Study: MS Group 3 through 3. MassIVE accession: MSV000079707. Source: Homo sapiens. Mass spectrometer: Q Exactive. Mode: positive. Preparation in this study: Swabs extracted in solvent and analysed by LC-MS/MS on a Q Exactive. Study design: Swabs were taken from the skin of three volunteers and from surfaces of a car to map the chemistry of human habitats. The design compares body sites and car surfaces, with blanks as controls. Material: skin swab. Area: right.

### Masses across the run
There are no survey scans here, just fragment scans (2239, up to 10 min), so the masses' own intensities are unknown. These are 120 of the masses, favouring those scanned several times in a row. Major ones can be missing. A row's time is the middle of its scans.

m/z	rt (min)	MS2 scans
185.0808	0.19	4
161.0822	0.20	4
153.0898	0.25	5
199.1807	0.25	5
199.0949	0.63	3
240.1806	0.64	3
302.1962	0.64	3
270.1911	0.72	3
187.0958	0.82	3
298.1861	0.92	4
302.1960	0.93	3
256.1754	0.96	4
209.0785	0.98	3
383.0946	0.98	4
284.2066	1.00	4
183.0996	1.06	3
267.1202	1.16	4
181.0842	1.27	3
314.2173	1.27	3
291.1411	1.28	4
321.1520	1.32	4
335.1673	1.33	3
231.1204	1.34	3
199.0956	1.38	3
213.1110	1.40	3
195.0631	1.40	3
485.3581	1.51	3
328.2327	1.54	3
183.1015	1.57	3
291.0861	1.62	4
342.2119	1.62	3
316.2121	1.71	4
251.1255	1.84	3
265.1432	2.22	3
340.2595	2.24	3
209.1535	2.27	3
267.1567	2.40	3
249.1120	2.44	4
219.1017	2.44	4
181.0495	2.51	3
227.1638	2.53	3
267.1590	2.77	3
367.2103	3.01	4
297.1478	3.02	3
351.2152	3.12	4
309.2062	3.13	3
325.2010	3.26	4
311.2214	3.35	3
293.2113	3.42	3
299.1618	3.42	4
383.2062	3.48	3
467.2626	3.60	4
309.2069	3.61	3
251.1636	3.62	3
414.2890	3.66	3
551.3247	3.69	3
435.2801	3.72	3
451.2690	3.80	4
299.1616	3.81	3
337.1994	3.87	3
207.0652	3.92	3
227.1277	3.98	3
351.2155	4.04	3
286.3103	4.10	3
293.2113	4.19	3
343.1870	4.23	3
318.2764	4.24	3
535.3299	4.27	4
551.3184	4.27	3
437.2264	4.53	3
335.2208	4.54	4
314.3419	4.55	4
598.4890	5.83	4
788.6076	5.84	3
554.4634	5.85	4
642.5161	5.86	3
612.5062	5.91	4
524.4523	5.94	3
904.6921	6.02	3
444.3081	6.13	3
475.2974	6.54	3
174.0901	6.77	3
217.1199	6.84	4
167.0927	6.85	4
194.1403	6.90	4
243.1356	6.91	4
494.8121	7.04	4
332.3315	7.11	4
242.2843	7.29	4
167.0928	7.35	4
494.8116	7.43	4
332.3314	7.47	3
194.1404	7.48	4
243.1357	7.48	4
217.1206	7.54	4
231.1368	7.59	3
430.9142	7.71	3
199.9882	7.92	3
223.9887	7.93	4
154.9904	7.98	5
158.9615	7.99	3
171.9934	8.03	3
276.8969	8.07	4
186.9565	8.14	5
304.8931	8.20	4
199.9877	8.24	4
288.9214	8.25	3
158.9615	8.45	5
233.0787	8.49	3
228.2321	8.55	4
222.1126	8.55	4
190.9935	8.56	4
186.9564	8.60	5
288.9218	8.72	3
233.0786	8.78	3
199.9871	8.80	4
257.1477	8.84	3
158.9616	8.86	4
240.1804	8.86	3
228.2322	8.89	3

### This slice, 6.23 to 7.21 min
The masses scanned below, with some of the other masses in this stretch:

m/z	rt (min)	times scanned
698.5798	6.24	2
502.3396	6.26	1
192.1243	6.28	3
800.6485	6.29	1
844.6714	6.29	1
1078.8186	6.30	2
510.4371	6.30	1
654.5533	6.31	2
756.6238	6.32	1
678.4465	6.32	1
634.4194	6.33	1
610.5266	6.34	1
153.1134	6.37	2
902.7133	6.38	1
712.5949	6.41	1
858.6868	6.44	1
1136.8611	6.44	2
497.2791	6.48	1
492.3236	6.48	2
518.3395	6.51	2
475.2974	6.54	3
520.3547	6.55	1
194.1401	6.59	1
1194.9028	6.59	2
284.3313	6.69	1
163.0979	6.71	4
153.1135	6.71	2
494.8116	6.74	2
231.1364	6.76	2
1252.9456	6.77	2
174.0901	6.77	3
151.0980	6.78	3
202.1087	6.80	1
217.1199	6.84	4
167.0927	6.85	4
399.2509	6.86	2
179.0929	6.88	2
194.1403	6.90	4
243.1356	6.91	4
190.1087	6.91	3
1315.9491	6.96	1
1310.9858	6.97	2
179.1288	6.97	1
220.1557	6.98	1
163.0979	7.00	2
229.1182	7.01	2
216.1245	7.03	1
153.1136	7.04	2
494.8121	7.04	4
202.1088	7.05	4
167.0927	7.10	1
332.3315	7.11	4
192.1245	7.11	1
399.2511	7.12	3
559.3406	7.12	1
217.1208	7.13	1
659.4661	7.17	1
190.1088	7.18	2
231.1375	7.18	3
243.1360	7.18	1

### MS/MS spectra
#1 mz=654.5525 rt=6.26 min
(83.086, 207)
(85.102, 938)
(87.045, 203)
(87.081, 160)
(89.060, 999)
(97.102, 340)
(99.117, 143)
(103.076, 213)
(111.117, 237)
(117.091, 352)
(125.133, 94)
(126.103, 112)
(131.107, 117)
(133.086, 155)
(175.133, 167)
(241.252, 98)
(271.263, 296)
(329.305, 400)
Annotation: Likely formula C35H72O9 ([M+NH4]+, ion C35H76NO9+). Confidence 0.83.
Candidates for C35H72O9 [M+NH4]+, with the chance of each:
- 12% CCCCCCCCCCCCCCOCCOCCOCCOC(C)COC(C)COC(C)COC(C)COC(C)CO (in silico)
- 88% other
Assigned peaks:
- 83.086: C6H11+
- 85.102: C6H13+
- 87.045: C4H7O2+
- 87.081: C5H11O+
- 97.102: C7H13+
- 99.117: C7H15+
- 103.076: C5H11O2+
- 111.117: C8H15+
- 117.091: C6H13O2+
- 125.133: C9H17+
- 131.107: C7H15O2+
- 175.133: C9H19O3+
- 241.252: C16H33O+
- 271.263: C17H35O2+
- 329.305: C20H41O3+

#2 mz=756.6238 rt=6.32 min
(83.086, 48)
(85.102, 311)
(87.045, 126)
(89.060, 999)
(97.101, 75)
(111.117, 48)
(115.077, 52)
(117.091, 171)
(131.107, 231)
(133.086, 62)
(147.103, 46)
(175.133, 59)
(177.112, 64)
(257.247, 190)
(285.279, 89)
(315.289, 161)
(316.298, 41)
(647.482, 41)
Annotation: Likely formula C40H82O11 ([M+NH4]+, ion C40H86NO11+). Confidence 0.81.
Candidates for C40H82O11 [M+NH4]+, with the chance of each:
- 5% CCCCCCCCCCCCCCOCCOCCOCCOCCOCCOCCOCCOCCOCCOCCOCCCCCC (in silico)
- 5% CCCCCCCCCCCCCCOCC(C)OCC(C)OCC(C)OCC(C)OCC(C)OCC(C)OCCOCCOCCOCCO
- 90% other
Assigned peaks:
- 83.086: C6H11+
- 85.102: C6H13+
- 87.045: C4H7O2+
- 97.101: C7H13+
- 111.117: C8H15+
- 117.091: C6H13O2+
- 131.107: C7H15O2+
- 175.133: C9H19O3+
- 257.247: C16H33O2+
- 285.279: C18H37O2+
- 315.289: C19H39O3+

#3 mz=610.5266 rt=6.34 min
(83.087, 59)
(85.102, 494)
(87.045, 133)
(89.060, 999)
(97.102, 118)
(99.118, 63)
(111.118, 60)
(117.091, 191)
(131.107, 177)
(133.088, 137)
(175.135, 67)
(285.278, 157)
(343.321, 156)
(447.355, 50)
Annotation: Best ion formula, uncertain: C33H72NO8+. Confidence 0.66.
Candidates for C33H68O8 [M+NH4]+, with the chance of each:
- 11% CCCCCCCCCCCCCCOCC(C)OCC(C)OCC(C)OCC(C)OCC(C)OCCOCCO
- 3% CCCCCCCCCCCCCCOCCOCCOC(C)COC(C)COC(C)COC(C)COC(C)CO (in silico)
- 86% other
Assigned peaks:
- 85.102: C6H13+
- 87.045: C4H7O2+
- 97.102: C7H13+
- 117.091: C6H13O2+
- 131.107: C7H15O2+
- 285.278: C18H37O2+

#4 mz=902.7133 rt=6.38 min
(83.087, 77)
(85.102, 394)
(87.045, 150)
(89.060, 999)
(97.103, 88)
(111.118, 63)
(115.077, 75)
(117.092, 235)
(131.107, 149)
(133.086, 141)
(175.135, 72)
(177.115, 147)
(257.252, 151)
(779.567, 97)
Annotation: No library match. No confident formula. Low-mass fragments fit 131.107 C7H15O2+, 117.092 C6H13O2+, 89.060 C4H9O2+, 87.045 C4H7O2+, 85.102 C6H13+. Often a marker: 89.060 (polyethylene glycol unit); isomers are possible.

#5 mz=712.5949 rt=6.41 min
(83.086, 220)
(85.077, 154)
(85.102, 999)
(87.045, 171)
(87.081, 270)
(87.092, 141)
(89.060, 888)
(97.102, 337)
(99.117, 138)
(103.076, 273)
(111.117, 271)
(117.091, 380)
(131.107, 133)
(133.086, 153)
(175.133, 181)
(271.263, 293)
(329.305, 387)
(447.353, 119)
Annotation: Likely formula C38H78O10 ([M+NH4]+, ion C38H82NO10+). Confidence 0.72.
Candidates for C38H78O10 [M+NH4]+, with the chance of each:
- 8% CCCCCCCCCCCCCCOCCOCCOCCOC(C)COC(C)COC(C)COC(C)COC(C)COC(C)CO (in silico)
- 6% CCCCCCCCCCCCCCOCC(C)OCC(C)OCC(C)OCC(C)OCC(C)OCC(C)OCCOCCOCCO
- 86% other
Assigned peaks:
- 83.086: C6H11+
- 85.102: C6H13+
- 87.045: C4H7O2+
- 87.081: C5H11O+
- 97.102: C7H13+
- 99.117: C7H15+
- 103.076: C5H11O2+
- 111.117: C8H15+
- 117.091: C6H13O2+
- 131.107: C7H15O2+
- 175.133: C9H19O3+
- 271.263: C17H35O2+
- 329.305: C20H41O3+

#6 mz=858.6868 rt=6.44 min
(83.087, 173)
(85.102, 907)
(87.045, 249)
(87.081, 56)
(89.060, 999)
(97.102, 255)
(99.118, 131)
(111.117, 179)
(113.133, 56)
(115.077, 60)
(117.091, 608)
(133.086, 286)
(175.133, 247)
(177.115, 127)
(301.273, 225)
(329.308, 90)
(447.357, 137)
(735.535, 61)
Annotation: Likely formula C45H92O13 ([M+NH4]+, ion C45H96NO13+). Confidence 0.84. Class: Organooxygen compounds.
Assigned peaks:
- 85.102: C6H13+
- 87.045: C4H7O2+
- 87.081: C5H11O+
- 97.102: C7H13+
- 111.117: C8H15+
- 113.133: C8H17+
- 117.091: C6H13O2+
- 175.133: C9H19O3+
- 301.273: C18H37O3+

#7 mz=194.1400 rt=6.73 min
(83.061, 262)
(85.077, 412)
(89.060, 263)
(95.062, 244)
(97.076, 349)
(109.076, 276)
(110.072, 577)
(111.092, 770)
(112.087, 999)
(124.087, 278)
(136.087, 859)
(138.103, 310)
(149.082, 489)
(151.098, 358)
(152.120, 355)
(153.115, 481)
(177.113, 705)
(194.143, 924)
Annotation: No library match. Ranked ion formulas (unconfirmed): C9H16N5+, score 0.88. If right, neutral C9H15N5, [M+H]+. Assuming C9H16N5+: fragments: 151.098 C7H11N4+, 149.082 C7H9N4+, 138.103 C7H12N3+, 136.087 C7H10N3+, 124.087 C6H10N3+, 112.087 C5H10N3+, 111.092 C6H11N2+, 110.072 C5H8N3+, 109.076 C6H9N2+, 97.076 C5H9N2+, 85.077 C4H9N2+, 83.061 C4H7N2+. Mass differences fit NH3 to 177.113, C2H7N to 149.082.

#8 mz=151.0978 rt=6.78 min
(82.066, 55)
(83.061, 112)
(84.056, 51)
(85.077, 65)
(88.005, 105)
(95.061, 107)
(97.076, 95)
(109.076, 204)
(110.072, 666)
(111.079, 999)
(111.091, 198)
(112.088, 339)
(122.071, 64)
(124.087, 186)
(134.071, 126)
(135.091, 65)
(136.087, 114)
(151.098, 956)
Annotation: The ion is C7H11N4+. Confidence 0.99.
Assigned peaks:
- 82.066: C5H8N+ loss of C2H3N3
- 83.061: C4H7N2+ loss of C3H4N2
- 84.056: C3H6N3+ loss of C4H5N
- 85.077: C4H9N2+ loss of C3H2N2
- 95.061: C5H7N2+ loss of C2H4N2
- 97.076: C5H9N2+ loss of C2H2N2
- 109.076: C6H9N2+ loss of CH2N2
- 110.072: C5H8N3+ loss of C2H3N
- 111.091: C6H11N2+ loss of CN2
- 112.088: C5H10N3+ loss of C2HN
- 122.071: C6H8N3+ loss of CH3N
- 124.087: C6H10N3+ loss of HCN
- 134.071: C7H8N3+ loss of NH3
- 151.098: C7H11N4+ precursor

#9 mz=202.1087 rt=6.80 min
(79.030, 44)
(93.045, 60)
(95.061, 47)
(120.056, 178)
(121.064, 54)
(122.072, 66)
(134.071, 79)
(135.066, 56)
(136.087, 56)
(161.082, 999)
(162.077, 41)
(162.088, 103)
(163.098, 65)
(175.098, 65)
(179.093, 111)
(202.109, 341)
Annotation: The ion is C10H12N5+. Confidence 0.99.
Assigned peaks:
- 79.030: C4H3N2+ loss of C6H9N3
- 93.045: C5H5N2+ loss of C5H7N3
- 95.061: C5H7N2+ loss of C5H5N3
- 120.056: C6H6N3+ loss of C4H6N2
- 122.072: C6H8N3+ loss of C4H4N2
- 134.071: C7H8N3+ loss of C3H4N2
- 135.066: C6H7N4+ loss of C4H5N
- 136.087: C7H10N3+ loss of C3H2N2
- 161.082: C8H9N4+ loss of C2H3N
- 162.077: C7H8N5+ loss of C3H4
- 163.098: C8H11N4+ loss of C2HN
- 175.098: C9H11N4+ loss of HCN
- 202.109: C10H12N5+ precursor

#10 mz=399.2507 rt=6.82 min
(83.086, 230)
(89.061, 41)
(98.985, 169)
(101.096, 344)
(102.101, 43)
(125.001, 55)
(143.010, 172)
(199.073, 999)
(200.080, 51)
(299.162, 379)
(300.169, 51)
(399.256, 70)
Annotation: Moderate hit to Tri(butoxyethyl)phosphate, CCCCOCCOP(=O)(OCCOCCCC)OCCOCCCC; C18H39O7P as [M+H]+. The formula is firmer than the structure.
Assigned peaks:
- 83.086: C6H11+
- 98.985: H4O4P+
- 101.096: C6H13O+
- 143.010: C2H8O5P+
- 199.073: C6H16O5P+
- 299.162: C12H28O6P+ loss of C6H12O
- 399.256: C18H40O7P+ precursor

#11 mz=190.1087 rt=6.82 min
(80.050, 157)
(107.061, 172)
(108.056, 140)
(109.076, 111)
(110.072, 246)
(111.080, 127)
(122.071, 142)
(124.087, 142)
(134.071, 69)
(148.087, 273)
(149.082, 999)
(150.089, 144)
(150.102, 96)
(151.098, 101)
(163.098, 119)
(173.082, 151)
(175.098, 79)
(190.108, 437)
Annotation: The ion is C9H12N5+. Confidence 0.97.
Assigned peaks:
- 80.050: C5H6N+ loss of C4H6N4
- 107.061: C6H7N2+ loss of C3H5N3
- 108.056: C5H6N3+ loss of C4H6N2
- 109.076: C6H9N2+ loss of C3H3N3
- 110.072: C5H8N3+ loss of C4H4N2
- 122.071: C6H8N3+ loss of C3H4N2
- 124.087: C6H10N3+ loss of C3H2N2
- 134.071: C7H8N3+ loss of C2H4N2
- 148.087: C8H10N3+ loss of CH2N2
- 149.082: C7H9N4+ loss of C2H3N
- 150.102: C8H12N3+ loss of CN2
- 151.098: C7H11N4+ loss of C2HN
- 163.098: C8H11N4+ loss of HCN
- 173.082: C9H9N4+ loss of NH3
- 190.108: C9H12N5+ precursor

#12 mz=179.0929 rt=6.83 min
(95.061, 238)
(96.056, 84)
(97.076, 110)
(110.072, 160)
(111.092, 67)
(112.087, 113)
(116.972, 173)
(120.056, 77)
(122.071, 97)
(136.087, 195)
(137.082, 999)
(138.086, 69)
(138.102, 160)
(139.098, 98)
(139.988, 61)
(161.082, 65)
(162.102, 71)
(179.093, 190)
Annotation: The ion is C8H11N4O+. Confidence 0.96.
Assigned peaks:
- 95.061: C5H7N2+ loss of C3H4N2O
- 96.056: C4H6N3+ loss of C4H5NO
- 97.076: C5H9N2+ loss of C3H2N2O
- 110.072: C5H8N3+ loss of C3H3NO
- 111.092: C6H11N2+ loss of C2N2O
- 112.087: C5H10N3+ loss of C3HNO
- 120.056: C6H6N3+ loss of C2H5NO
- 122.071: C6H8N3+ loss of C2H3NO
- 136.087: C7H10N3+ loss of HNCO
- 137.082: C6H9N4+ loss of C2H2O
- 161.082: C8H9N4+ loss of H2O
- 179.093: C8H11N4O+ precursor

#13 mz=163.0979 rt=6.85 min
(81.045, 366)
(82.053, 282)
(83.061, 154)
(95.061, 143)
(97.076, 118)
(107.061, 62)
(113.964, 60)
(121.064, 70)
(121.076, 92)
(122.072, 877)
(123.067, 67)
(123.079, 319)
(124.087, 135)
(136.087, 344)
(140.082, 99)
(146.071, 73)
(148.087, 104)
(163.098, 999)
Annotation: The ion is C8H11N4+. Confidence 1.00.
Assigned peaks:
- 81.045: C4H5N2+ loss of C4H6N2
- 83.061: C4H7N2+ loss of C4H4N2
- 95.061: C5H7N2+ loss of C3H4N2
- 97.076: C5H9N2+ loss of C3H2N2
- 107.061: C6H7N2+ loss of C2H4N2
- 121.076: C7H9N2+ loss of CH2N2
- 122.072: C6H8N3+ loss of C2H3N
- 123.067: C5H7N4+ loss of C3H4
- 123.079: C6H9N3+•
- 124.087: C6H10N3+ loss of C2HN
- 136.087: C7H10N3+ loss of HCN
- 146.071: C8H8N3+ loss of NH3
- 163.098: C8H11N4+ precursor

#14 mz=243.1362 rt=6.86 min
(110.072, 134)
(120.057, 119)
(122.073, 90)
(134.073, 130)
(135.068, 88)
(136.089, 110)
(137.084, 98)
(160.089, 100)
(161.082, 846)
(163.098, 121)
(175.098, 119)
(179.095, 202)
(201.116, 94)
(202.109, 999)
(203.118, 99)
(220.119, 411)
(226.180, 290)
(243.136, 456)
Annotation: The ion is C12H15N6+. This ion alone may not settle the call. Confidence 0.93.
Assigned peaks:
- 110.072: C5H8N3+ loss of C7H7N3
- 161.082: C8H9N4+ loss of C4H6N2
- 163.098: C8H11N4+ loss of C4H4N2
- 175.098: C9H11N4+ loss of C3H4N2
- 202.109: C10H12N5+ loss of C2H3N
- 243.136: C12H15N6+ precursor

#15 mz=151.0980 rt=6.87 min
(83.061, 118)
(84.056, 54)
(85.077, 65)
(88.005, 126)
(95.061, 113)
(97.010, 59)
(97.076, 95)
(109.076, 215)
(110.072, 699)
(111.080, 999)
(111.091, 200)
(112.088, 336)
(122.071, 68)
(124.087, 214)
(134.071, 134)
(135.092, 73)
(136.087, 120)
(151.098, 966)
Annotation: The ion is C7H11N4+. Confidence 0.99.
Assigned peaks:
- 83.061: C4H7N2+ loss of C3H4N2
- 84.056: C3H6N3+ loss of C4H5N
- 85.077: C4H9N2+ loss of C3H2N2
- 95.061: C5H7N2+ loss of C2H4N2
- 97.076: C5H9N2+ loss of C2H2N2
- 109.076: C6H9N2+ loss of CH2N2
- 110.072: C5H8N3+ loss of C2H3N
- 111.091: C6H11N2+ loss of CN2
- 112.088: C5H10N3+ loss of C2HN
- 122.071: C6H8N3+ loss of CH3N
- 124.087: C6H10N3+ loss of HCN
- 134.071: C7H8N3+ loss of NH3
- 151.098: C7H11N4+ precursor

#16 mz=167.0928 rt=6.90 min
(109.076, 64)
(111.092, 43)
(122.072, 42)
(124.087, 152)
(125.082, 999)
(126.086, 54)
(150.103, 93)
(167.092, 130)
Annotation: Likely formula C7H10N4O ([M+H]+, ion C7H11N4O+). Confidence 0.95.
Candidates for C7H10N4O [M+H]+, with the chance of each:
- 6% CC(=O)Nc1nc(C)nc(C)n1 (in silico)
- 5% CC(=O)Nc1nnc(C)c(C)n1 (in silico)
- 4% N-[6-(methylamino)pyrimidin-4-yl]acetamide, CNc1cc(NC(C)=O)ncn1
- 85% other
Assigned peaks:
- 109.076: C6H9N2+ loss of CH2N2O
- 111.092: C6H11N2+ loss of CN2O
- 122.072: C6H8N3+ loss of CH3NO
- 124.087: C6H10N3+ loss of HNCO
- 125.082: C5H9N4+ loss of C2H2O
- 167.092: C7H11N4O+ precursor

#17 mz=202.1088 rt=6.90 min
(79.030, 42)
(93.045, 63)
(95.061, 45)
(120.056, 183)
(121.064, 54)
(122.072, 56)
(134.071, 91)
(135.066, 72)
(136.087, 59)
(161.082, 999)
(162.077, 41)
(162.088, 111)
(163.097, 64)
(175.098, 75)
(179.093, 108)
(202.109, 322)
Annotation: The ion is C10H12N5+. Confidence 0.99.
Assigned peaks:
- 79.030: C4H3N2+ loss of C6H9N3
- 93.045: C5H5N2+ loss of C5H7N3
- 95.061: C5H7N2+ loss of C5H5N3
- 120.056: C6H6N3+ loss of C4H6N2
- 122.072: C6H8N3+ loss of C4H4N2
- 134.071: C7H8N3+ loss of C3H4N2
- 135.066: C6H7N4+ loss of C4H5N
- 136.087: C7H10N3+ loss of C3H2N2
- 161.082: C8H9N4+ loss of C2H3N
- 162.077: C7H8N5+ loss of C3H4
- 163.097: C8H11N4+ loss of C2HN
- 175.098: C9H11N4+ loss of HCN
- 202.109: C10H12N5+ precursor

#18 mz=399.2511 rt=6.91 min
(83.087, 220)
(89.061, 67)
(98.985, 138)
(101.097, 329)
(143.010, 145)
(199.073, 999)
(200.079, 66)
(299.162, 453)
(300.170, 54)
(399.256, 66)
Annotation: Formula C18H39O7P, ion [M+H]+. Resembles Tri(butoxyethyl)phosphate (CCCCOCCOP(=O)(OCCOCCCC)OCCOCCCC) but not peak for peak; possibly an isomer.
Assigned peaks:
- 98.985: H4O4P+
- 101.097: C6H13O+
- 143.010: C2H8O5P+
- 199.073: C6H16O5P+
- 299.162: C12H28O6P+ loss of C6H12O
- 399.256: C18H40O7P+ precursor

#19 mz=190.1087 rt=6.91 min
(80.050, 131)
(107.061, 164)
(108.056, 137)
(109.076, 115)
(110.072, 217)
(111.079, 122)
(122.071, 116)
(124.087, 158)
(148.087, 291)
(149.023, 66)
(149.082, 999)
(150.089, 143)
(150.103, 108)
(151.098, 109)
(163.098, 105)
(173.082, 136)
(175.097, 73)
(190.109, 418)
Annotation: The ion is C9H12N5+. Confidence 0.97.
Assigned peaks:
- 80.050: C5H6N+ loss of C4H6N4
- 107.061: C6H7N2+ loss of C3H5N3
- 108.056: C5H6N3+ loss of C4H6N2
- 109.076: C6H9N2+ loss of C3H3N3
- 110.072: C5H8N3+ loss of C4H4N2
- 122.071: C6H8N3+ loss of C3H4N2
- 124.087: C6H10N3+ loss of C3H2N2
- 148.087: C8H10N3+ loss of CH2N2
- 149.082: C7H9N4+ loss of C2H3N
- 150.103: C8H12N3+ loss of CN2
- 151.098: C7H11N4+ loss of C2HN
- 163.098: C8H11N4+ loss of HCN
- 173.082: C9H9N4+ loss of NH3
- 190.109: C9H12N5+ precursor

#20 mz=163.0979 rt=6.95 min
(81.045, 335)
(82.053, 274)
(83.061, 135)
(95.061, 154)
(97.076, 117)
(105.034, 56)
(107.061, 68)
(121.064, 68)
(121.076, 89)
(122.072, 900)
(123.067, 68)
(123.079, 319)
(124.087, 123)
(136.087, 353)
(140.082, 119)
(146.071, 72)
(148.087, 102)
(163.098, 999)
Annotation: The ion is C8H11N4+. Confidence 1.00.
Assigned peaks:
- 81.045: C4H5N2+ loss of C4H6N2
- 83.061: C4H7N2+ loss of C4H4N2
- 95.061: C5H7N2+ loss of C3H4N2
- 97.076: C5H9N2+ loss of C3H2N2
- 107.061: C6H7N2+ loss of C2H4N2
- 121.076: C7H9N2+ loss of CH2N2
- 122.072: C6H8N3+ loss of C2H3N
- 123.067: C5H7N4+ loss of C3H4
- 123.079: C6H9N3+•
- 124.087: C6H10N3+ loss of C2HN
- 136.087: C7H10N3+ loss of HCN
- 146.071: C8H8N3+ loss of NH3
- 163.098: C8H11N4+ precursor

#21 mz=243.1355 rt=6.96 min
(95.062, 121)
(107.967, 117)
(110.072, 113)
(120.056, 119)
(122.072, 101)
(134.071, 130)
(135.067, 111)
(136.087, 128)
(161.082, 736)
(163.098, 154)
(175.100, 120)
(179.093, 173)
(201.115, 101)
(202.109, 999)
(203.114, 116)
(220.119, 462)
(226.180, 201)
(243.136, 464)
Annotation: The ion is C12H15N6+. This ion alone may not settle the call. Confidence 0.97.
Assigned peaks:
- 110.072: C5H8N3+ loss of C7H7N3
- 120.056: C6H6N3+ loss of C6H9N3
- 122.072: C6H8N3+ loss of C6H7N3
- 134.071: C7H8N3+ loss of C5H7N3
- 135.067: C6H7N4+ loss of C6H8N2
- 136.087: C7H10N3+ loss of C5H5N3
- 161.082: C8H9N4+ loss of C4H6N2
- 163.098: C8H11N4+ loss of C4H4N2
- 202.109: C10H12N5+ loss of C2H3N
- 243.136: C12H15N6+ precursor

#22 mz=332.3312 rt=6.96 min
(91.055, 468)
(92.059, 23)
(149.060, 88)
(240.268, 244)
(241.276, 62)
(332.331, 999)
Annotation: The ion is C23H42N+. Confidence 1.00.
Assigned peaks:
- 91.055: C7H7+
- 240.268: C16H34N+ loss of C7H8
- 332.331: C23H42N+ precursor

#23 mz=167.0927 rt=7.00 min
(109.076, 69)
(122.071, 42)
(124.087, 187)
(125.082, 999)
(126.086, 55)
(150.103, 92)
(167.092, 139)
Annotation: Likely formula C7H10N4O ([M+H]+, ion C7H11N4O+). Confidence 0.95.
Candidates for C7H10N4O [M+H]+, with the chance of each:
- 6% CC(=O)Nc1nc(C)nc(C)n1 (in silico)
- 5% CC(=O)Nc1nnc(C)c(C)n1 (in silico)
- 4% N-[6-(methylamino)pyrimidin-4-yl]acetamide, CNc1cc(NC(C)=O)ncn1
- 85% other
Assigned peaks:
- 109.076: C6H9N2+ loss of CH2N2O
- 122.071: C6H8N3+ loss of CH3NO
- 124.087: C6H10N3+ loss of HNCO
- 125.082: C5H9N4+ loss of C2H2O
- 167.092: C7H11N4O+ precursor

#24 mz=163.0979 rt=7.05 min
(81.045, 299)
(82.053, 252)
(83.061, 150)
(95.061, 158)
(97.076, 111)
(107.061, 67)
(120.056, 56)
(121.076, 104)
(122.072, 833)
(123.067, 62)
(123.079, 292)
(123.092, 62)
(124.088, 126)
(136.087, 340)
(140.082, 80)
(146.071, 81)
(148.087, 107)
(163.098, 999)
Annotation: The ion is C8H11N4+. Confidence 1.00.
Assigned peaks:
- 81.045: C4H5N2+ loss of C4H6N2
- 83.061: C4H7N2+ loss of C4H4N2
- 95.061: C5H7N2+ loss of C3H4N2
- 97.076: C5H9N2+ loss of C3H2N2
- 107.061: C6H7N2+ loss of C2H4N2
- 120.056: C6H6N3+ loss of C2H5N
- 121.076: C7H9N2+ loss of CH2N2
- 122.072: C6H8N3+ loss of C2H3N
- 123.067: C5H7N4+ loss of C3H4
- 123.079: C6H9N3+•
- 123.092: C7H11N2+ loss of CN2
- 124.088: C6H10N3+ loss of C2HN
- 136.087: C7H10N3+ loss of HCN
- 146.071: C8H8N3+ loss of NH3
- 163.098: C8H11N4+ precursor

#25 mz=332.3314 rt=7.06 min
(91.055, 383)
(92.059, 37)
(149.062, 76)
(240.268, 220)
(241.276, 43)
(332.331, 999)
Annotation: The ion is C23H42N+. Confidence 1.00.
Assigned peaks:
- 91.055: C7H7+
- 240.268: C16H34N+ loss of C7H8
- 332.331: C23H42N+ precursor

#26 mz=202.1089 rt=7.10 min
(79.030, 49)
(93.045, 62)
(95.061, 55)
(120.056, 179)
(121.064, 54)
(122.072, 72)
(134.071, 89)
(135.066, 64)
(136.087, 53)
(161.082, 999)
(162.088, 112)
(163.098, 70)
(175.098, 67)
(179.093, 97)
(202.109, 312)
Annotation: The ion is C10H12N5+. Confidence 0.99.
Assigned peaks:
- 79.030: C4H3N2+ loss of C6H9N3
- 93.045: C5H5N2+ loss of C5H7N3
- 95.061: C5H7N2+ loss of C5H5N3
- 120.056: C6H6N3+ loss of C4H6N2
- 122.072: C6H8N3+ loss of C4H4N2
- 134.071: C7H8N3+ loss of C3H4N2
- 135.066: C6H7N4+ loss of C4H5N
- 136.087: C7H10N3+ loss of C3H2N2
- 161.082: C8H9N4+ loss of C2H3N
- 163.098: C8H11N4+ loss of C2HN
- 175.098: C9H11N4+ loss of HCN
- 202.109: C10H12N5+ precursor

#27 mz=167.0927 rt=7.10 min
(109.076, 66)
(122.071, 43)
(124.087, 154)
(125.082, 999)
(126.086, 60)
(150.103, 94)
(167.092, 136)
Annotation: Likely formula C7H10N4O ([M+H]+, ion C7H11N4O+). Confidence 0.95.
Candidates for C7H10N4O [M+H]+, with the chance of each:
- 6% CC(=O)Nc1nc(C)nc(C)n1 (in silico)
- 5% CC(=O)Nc1nnc(C)c(C)n1 (in silico)
- 4% N-[6-(methylamino)pyrimidin-4-yl]acetamide, CNc1cc(NC(C)=O)ncn1
- 85% other
Assigned peaks:
- 109.076: C6H9N2+ loss of CH2N2O
- 122.071: C6H8N3+ loss of CH3NO
- 124.087: C6H10N3+ loss of HNCO
- 125.082: C5H9N4+ loss of C2H2O
- 167.092: C7H11N4O+ precursor

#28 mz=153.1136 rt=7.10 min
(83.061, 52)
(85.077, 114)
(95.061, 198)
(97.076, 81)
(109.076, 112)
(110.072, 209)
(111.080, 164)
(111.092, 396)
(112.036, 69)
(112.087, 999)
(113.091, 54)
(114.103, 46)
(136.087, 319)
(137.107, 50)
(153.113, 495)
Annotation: The ion is C7H13N4+. Confidence 1.00.
Assigned peaks:
- 83.061: C4H7N2+ loss of C3H6N2
- 85.077: C4H9N2+ loss of C3H4N2
- 95.061: C5H7N2+ loss of C2H6N2
- 97.076: C5H9N2+ loss of C2H4N2
- 109.076: C6H9N2+ loss of CH4N2
- 110.072: C5H8N3+ loss of C2H5N
- 111.092: C6H11N2+ loss of CH2N2
- 112.087: C5H10N3+ loss of C2H3N
- 114.103: C5H12N3+ loss of C2HN
- 136.087: C7H10N3+ loss of NH3
- 153.113: C7H13N4+ precursor

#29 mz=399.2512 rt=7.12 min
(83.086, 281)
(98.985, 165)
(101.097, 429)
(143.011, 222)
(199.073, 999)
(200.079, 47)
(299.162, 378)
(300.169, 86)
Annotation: Tentative: Tri(butoxyethyl)phosphate (C18H39O7P, [M+H]+), C(CC)COCCOP(=O)(OCCOCCCC)OCCOCCCC, or a close isomer.
Assigned peaks:
- 83.086: C6H11+
- 98.985: H4O4P+
- 101.097: C6H13O+
- 143.011: C2H8O5P+
- 199.073: C6H16O5P+
- 299.162: C12H28O6P+ loss of C6H12O

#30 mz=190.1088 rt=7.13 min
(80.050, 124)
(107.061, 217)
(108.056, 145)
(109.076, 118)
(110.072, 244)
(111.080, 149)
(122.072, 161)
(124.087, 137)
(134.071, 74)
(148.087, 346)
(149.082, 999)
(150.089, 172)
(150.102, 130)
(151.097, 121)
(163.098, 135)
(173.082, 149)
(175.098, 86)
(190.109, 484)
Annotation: The ion is C9H12N5+. Confidence 0.97.
Assigned peaks:
- 80.050: C5H6N+ loss of C4H6N4
- 107.061: C6H7N2+ loss of C3H5N3
- 108.056: C5H6N3+ loss of C4H6N2
- 109.076: C6H9N2+ loss of C3H3N3
- 110.072: C5H8N3+ loss of C4H4N2
- 122.072: C6H8N3+ loss of C3H4N2
- 124.087: C6H10N3+ loss of C3H2N2
- 134.071: C7H8N3+ loss of C2H4N2
- 148.087: C8H10N3+ loss of CH2N2
- 149.082: C7H9N4+ loss of C2H3N
- 150.102: C8H12N3+ loss of CN2
- 151.097: C7H11N4+ loss of C2HN
- 163.098: C8H11N4+ loss of HCN
- 173.082: C9H9N4+ loss of NH3
- 190.109: C9H12N5+ precursor

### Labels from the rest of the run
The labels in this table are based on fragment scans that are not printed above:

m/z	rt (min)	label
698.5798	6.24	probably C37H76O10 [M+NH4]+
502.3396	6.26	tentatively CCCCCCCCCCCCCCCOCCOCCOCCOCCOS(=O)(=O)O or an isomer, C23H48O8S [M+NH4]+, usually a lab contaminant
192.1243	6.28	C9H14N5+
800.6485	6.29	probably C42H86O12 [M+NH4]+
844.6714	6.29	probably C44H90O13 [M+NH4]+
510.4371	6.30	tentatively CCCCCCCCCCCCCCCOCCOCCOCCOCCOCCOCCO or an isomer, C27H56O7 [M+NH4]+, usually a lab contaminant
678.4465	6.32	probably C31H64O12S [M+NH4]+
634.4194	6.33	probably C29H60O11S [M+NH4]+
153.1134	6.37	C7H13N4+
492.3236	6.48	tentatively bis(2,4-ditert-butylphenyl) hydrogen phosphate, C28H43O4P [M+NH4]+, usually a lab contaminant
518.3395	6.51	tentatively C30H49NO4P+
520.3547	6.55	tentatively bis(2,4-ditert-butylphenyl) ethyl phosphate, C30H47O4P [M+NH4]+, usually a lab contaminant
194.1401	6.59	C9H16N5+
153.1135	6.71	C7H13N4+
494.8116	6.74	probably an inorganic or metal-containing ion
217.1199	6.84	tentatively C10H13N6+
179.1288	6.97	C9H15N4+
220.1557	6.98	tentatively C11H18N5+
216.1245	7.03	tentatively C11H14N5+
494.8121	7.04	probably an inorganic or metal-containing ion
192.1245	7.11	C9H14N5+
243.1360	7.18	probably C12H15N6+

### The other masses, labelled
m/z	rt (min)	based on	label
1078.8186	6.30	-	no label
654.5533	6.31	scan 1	probably C35H72O9 [M+NH4]+
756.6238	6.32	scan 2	probably C40H82O11 [M+NH4]+
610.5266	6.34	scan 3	tentatively C33H72NO8+
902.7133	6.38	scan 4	no label
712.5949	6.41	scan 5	probably C38H78O10 [M+NH4]+
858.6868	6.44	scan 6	probably C45H92O13 [M+NH4]+
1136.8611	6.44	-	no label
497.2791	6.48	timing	probably [M+Na]+ of the molecule that gives 492.3236 (C28H43O4P), usually a lab contaminant
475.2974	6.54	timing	probably [M+H]+ of the molecule that gives 492.3236 (C28H43O4P), usually a lab contaminant
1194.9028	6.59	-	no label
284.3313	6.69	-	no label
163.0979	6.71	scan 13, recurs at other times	C8H11N4+ (perhaps background, or a peak's tail)
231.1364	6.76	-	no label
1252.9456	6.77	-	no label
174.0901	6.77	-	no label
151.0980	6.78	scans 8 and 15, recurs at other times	C7H11N4+ (perhaps background, or a peak's tail)
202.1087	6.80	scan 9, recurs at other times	C10H12N5+ (perhaps background, or a peak's tail)
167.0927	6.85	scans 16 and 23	probably C7H10N4O [M+H]+
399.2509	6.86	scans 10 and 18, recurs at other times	tentatively Tri(butoxyethyl)phosphate or an isomer, C18H39O7P [M+H]+, usually a lab contaminant (perhaps background, or a peak's tail)
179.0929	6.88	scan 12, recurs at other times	C8H11N4O+ (perhaps background, or a peak's tail)
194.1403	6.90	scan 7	no label
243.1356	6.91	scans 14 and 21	probably C12H15N6+
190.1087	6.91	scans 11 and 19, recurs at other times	C9H12N5+ (perhaps background, or a peak's tail)
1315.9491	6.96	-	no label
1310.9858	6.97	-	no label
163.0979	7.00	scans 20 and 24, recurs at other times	C8H11N4+ (perhaps background, or a peak's tail)
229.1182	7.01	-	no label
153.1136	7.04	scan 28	C7H13N4+
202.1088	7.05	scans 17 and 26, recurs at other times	C10H12N5+ (perhaps background, or a peak's tail)
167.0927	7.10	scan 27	probably C7H10N4O [M+H]+
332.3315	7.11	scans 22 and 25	C23H42N+
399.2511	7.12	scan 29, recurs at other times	tentatively Tri(butoxyethyl)phosphate or an isomer, C18H39O7P [M+H]+, usually a lab contaminant (perhaps background, or a peak's tail)
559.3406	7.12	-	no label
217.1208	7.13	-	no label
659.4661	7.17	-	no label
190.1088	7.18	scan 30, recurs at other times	C9H12N5+ (perhaps background, or a peak's tail)
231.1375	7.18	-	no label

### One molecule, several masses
- At 6.48 min, 3 masses probably come from one molecule, tentatively bis(2,4-ditert-butylphenyl) hydrogen phosphate (C28H43O4P), usually a lab contaminant: 492.3236 [M+NH4]+, 475.2974 [M+H]+ and 497.2791 [M+Na]+.